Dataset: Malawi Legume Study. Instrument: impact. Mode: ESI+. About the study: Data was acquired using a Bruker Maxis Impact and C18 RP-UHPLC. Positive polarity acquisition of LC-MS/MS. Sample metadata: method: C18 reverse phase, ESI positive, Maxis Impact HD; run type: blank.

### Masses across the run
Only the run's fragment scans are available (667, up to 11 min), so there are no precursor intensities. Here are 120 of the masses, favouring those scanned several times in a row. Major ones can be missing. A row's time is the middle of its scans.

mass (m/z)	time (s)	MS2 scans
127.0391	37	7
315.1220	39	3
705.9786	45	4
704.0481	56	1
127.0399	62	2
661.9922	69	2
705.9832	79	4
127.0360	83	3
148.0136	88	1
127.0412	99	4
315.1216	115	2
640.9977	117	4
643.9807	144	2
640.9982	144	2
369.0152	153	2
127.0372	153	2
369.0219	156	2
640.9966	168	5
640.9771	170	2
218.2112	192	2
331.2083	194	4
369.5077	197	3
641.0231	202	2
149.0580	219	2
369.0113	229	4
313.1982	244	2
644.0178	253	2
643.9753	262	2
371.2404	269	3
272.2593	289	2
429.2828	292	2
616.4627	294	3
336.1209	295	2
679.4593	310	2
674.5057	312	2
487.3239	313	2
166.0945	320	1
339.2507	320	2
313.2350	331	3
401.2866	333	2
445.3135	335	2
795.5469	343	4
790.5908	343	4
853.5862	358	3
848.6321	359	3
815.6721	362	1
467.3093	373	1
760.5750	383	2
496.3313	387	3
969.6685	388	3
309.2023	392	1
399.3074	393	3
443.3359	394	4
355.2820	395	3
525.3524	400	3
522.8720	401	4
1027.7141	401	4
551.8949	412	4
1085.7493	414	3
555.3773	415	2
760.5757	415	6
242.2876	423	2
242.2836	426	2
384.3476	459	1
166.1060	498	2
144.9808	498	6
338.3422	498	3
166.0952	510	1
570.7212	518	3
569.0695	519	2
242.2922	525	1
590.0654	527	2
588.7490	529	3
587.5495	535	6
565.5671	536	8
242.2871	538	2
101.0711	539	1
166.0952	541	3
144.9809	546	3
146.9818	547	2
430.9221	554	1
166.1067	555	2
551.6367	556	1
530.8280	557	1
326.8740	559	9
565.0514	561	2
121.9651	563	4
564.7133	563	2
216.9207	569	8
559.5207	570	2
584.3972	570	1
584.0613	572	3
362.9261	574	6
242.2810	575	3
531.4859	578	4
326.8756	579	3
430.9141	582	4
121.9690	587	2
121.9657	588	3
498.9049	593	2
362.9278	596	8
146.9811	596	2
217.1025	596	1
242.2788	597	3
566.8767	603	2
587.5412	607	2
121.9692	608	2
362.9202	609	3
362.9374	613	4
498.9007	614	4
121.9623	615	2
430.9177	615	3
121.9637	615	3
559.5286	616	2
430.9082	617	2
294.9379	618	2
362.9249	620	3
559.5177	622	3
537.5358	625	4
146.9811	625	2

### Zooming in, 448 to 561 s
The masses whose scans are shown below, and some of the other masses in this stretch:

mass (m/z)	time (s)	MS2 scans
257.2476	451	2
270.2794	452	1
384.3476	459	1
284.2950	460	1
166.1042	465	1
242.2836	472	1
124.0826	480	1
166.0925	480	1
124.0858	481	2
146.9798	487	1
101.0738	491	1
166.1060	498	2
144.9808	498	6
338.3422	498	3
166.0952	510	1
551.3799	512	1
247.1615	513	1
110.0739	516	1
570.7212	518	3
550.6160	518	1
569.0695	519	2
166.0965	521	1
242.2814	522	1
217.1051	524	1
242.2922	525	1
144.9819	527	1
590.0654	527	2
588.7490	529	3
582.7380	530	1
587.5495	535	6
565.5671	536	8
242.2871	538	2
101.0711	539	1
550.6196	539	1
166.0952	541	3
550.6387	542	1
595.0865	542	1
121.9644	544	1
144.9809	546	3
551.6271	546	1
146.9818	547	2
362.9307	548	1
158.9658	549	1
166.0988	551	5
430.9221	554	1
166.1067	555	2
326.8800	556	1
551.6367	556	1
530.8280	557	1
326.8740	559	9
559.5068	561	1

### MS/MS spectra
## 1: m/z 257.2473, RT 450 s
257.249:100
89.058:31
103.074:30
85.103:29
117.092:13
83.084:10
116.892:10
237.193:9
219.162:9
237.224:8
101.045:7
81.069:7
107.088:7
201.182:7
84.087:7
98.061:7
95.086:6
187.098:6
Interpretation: Ion formula C16H33O2+; adduct and structure open.

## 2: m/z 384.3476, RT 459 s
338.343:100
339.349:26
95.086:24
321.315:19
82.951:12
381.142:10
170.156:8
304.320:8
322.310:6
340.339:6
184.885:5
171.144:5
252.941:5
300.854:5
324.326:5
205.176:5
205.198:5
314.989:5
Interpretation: C23H46NO3+; most likely C23H45NO3 as [M+H]+. No structure assigned. Confidence 0.77.
Peak assignments: 95.086 C7H11+; 321.315 C22H41O+ (loss of CH5NO2); 322.310 C21H40NO+ (loss of C2H6O2); 324.326 C21H42NO+ (loss of C2H4O2); 338.343 C22H44NO+ (loss of CH2O2)

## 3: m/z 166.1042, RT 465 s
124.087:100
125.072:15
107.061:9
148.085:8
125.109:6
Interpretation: Unknown.

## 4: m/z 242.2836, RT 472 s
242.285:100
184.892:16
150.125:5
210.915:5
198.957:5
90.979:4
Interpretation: Best ion formula, uncertain: C16H36N+. A better scan would help confirm this.

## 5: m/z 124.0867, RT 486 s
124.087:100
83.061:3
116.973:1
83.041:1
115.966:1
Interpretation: Ion formula C6H10N3+; adduct and structure open. Confidence 0.90.
Peak assignments: 83.061 C4H7N2+ (loss of C2H3N); 124.087 C6H10N3+ (precursor)

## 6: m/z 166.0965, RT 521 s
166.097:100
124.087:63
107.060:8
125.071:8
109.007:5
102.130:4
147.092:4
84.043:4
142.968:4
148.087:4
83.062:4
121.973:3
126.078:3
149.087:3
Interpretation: C8H12N3O+; most likely C8H11N3O as [M+H]+. No structure assigned. Confidence 0.95.
Peak assignments: 107.060 C6H7N2+ (loss of C2H5NO); 124.087 C6H10N3+ (loss of C2H2O); 125.071 C6H9N2O+ (loss of C2H3N); 148.087 C8H10N3+ (loss of H2O); 166.097 C8H12N3O+ (precursor)

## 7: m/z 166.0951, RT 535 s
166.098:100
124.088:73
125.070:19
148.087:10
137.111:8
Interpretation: C8H12N3O+; most likely C8H11N3O as [M+H]+. No structure assigned. Confidence 0.85.
Peak assignments: 124.088 C6H10N3+ (loss of C2H2O); 125.070 C6H9N2O+ (loss of C2H3N); 148.087 C8H10N3+ (loss of H2O); 166.098 C8H12N3O+ (precursor)

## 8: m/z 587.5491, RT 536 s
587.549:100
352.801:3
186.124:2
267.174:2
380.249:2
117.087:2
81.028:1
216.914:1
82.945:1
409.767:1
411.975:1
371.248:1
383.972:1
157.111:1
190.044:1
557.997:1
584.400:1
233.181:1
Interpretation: Ion formula C36H72N2NaO2+; adduct and structure open. Another ion of the same compound would help confirm this.

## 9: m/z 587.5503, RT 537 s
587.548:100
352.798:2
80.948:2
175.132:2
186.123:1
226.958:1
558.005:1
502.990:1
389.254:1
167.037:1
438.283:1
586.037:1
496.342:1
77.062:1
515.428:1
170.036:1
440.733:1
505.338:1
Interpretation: Ion formula C36H72N2NaO2+; adduct and structure open. Another ion of the same compound would help confirm this.

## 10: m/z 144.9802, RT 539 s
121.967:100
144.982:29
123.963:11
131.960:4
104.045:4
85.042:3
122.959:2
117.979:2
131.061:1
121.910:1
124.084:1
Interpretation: Likely inorganic or metal-containing ion. Confidence 0.80.

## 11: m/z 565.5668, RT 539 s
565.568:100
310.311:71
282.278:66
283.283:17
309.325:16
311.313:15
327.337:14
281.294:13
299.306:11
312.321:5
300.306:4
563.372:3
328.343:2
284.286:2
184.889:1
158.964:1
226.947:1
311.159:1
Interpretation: [M+H]+ of C36H72N2O2; probably N-[2-(hexadecanoylamino)ethyl]octadecanamide, CCCCCCCCCCCCCCCCCC(=O)NCCNC(=O)CCCCCCCCCCCCCCC or a near isomer. Confidence 0.73.
Peak assignments: 281.294 C18H37N2+; 282.278 C18H36NO+; 299.306 C18H39N2O+; 309.325 C20H41N2+; 310.311 C20H40NO+; 327.337 C20H43N2O+; 565.568 C36H73N2O2+ (precursor)

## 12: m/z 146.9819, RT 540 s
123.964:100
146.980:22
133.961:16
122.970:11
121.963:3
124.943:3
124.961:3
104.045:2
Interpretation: Likely inorganic or metal-containing ion. Confidence 0.80.

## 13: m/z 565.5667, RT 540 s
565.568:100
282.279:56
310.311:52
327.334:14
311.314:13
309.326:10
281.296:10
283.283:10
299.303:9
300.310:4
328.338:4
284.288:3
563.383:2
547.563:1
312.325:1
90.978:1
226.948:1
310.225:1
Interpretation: [M+H]+ of C36H72N2O2; probably N-[2-(hexadecanoylamino)ethyl]octadecanamide, CCCCCCCCCCCCCCCCCC(=O)NCCNC(=O)CCCCCCCCCCCCCCC or a near isomer. A better scan would help confirm this. Confidence 0.73.
Peak assignments: 281.296 C18H37N2+; 282.279 C18H36NO+; 309.326 C20H41N2+; 310.311 C20H40NO+; 565.568 C36H73N2O2+ (precursor)

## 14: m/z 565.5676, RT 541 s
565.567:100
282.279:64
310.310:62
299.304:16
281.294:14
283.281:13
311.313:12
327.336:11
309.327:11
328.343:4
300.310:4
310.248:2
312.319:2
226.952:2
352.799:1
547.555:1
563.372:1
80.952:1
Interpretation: [M+H]+ of C36H72N2O2; probably N-[2-(hexadecanoylamino)ethyl]octadecanamide, CCCCCCCCCCCCCCCCCC(=O)NCCNC(=O)CCCCCCCCCCCCCCC or a near isomer. Confidence 0.73.
Peak assignments: 281.294 C18H37N2+; 282.279 C18H36NO+; 299.304 C18H39N2O+; 309.327 C20H41N2+; 310.310 C20H40NO+; 327.336 C20H43N2O+; 565.567 C36H73N2O2+ (precursor)

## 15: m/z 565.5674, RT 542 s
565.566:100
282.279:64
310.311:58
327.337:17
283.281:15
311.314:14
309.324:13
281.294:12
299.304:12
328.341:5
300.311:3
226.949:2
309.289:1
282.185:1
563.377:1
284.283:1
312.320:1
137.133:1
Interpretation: [M+H]+ of C36H72N2O2; probably N-[2-(hexadecanoylamino)ethyl]octadecanamide, CCCCCCCCCCCCCCCCCC(=O)NCCNC(=O)CCCCCCCCCCCCCCC or a near isomer. Confidence 0.73. Class: Fatty Acyls.
Peak assignments: 281.294 C18H37N2+; 282.279 C18H36NO+; 299.304 C18H39N2O+; 309.324 C20H41N2+; 310.311 C20H40NO+; 327.337 C20H43N2O+; 565.566 C36H73N2O2+ (precursor)

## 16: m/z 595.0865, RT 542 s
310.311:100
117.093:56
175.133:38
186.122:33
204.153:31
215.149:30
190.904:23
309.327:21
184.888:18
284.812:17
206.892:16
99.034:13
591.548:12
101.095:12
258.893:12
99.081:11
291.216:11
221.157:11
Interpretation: No annotation.

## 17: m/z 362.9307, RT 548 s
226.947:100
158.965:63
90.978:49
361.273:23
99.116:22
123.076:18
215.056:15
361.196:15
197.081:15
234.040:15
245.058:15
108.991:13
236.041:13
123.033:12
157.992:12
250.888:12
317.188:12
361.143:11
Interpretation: Likely inorganic or metal-containing ion. A better scan would help confirm this. Confidence 0.62.

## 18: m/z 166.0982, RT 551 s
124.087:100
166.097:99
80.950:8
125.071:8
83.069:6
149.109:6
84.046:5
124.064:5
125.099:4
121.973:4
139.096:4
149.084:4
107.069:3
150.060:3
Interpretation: Best ion formula, uncertain: C8H12N3O+. A better scan would help confirm this. Confidence 0.71.
Peak assignments: 124.087 C6H10N3+ (loss of C2H2O); 125.071 C6H9N2O+ (loss of C2H3N); 166.097 C8H12N3O+ (precursor)

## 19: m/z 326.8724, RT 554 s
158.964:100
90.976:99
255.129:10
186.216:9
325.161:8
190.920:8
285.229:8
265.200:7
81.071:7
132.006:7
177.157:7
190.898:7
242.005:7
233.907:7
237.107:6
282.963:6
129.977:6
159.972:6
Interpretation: Likely inorganic or metal-containing ion. Confidence 0.80.

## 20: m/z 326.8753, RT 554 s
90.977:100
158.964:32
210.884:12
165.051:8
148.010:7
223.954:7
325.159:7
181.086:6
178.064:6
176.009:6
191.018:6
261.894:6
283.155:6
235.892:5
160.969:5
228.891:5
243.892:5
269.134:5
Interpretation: Probably not a sample metabolite as such: salt cluster ion, C2H4O4Cl2F3Na3K+. A better scan would help confirm this. Confidence 0.93.

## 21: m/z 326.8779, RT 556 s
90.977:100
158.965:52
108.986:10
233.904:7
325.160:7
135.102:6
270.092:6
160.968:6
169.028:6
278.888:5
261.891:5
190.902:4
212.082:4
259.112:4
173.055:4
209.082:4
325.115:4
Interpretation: Probably not a sample metabolite as such: salt cluster ion, C2H4O4Cl2F3Na3K+. A better scan would help confirm this. Confidence 0.93.

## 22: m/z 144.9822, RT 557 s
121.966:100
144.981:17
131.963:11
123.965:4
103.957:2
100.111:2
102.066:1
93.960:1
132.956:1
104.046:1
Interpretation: Likely inorganic or metal-containing ion. Confidence 0.80.

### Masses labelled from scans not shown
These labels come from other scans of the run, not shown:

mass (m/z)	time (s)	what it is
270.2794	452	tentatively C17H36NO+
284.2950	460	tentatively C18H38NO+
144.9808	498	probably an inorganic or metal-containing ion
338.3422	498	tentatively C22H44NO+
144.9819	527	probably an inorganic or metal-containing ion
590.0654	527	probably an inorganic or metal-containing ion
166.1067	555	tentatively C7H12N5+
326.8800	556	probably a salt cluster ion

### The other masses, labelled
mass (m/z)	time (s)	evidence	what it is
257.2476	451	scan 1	probably C16H33O2+
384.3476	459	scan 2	probably C23H45NO3 [M+H]+
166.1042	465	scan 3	no label
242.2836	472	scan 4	tentatively C16H36N+
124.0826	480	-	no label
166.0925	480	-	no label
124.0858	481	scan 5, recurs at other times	C6H10N3+ (perhaps background, or a peak's tail)
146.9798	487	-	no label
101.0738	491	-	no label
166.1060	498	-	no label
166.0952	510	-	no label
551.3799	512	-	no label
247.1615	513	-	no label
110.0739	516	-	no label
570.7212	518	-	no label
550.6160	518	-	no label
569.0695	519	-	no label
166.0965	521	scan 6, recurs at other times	probably C8H11N3O [M+H]+ (perhaps background, or a peak's tail)
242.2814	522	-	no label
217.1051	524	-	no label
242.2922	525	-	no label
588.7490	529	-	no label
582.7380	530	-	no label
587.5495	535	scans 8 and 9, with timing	probably [M+Na]+ of the molecule that gives 565.5671 (likely N-[2-(hexadecanoylamino)ethyl]octadecanamide or an isomer), usually a lab contaminant
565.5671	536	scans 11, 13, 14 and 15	likely N-[2-(hexadecanoylamino)ethyl]octadecanamide or an isomer, C36H72N2O2 [M+H]+, usually a lab contaminant
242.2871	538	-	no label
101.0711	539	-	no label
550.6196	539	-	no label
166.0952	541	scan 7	probably C8H11N3O [M+H]+
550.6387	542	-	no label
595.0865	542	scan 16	no label
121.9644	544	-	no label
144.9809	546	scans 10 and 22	probably an inorganic or metal-containing ion
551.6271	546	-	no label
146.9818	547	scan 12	probably an inorganic or metal-containing ion
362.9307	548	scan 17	probably an inorganic or metal-containing ion
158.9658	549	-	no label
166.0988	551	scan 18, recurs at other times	tentatively C8H12N3O+ (perhaps background, or a peak's tail)
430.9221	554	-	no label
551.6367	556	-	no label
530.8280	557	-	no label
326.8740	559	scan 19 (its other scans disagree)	probably an inorganic or metal-containing ion
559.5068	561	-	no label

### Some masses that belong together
- At 536 s, 2 masses probably come from one molecule, likely N-[2-(hexadecanoylamino)ethyl]octadecanamide or an isomer (C36H72N2O2), usually a lab contaminant: 565.5671 [M+H]+ and 587.5495 [M+Na]+.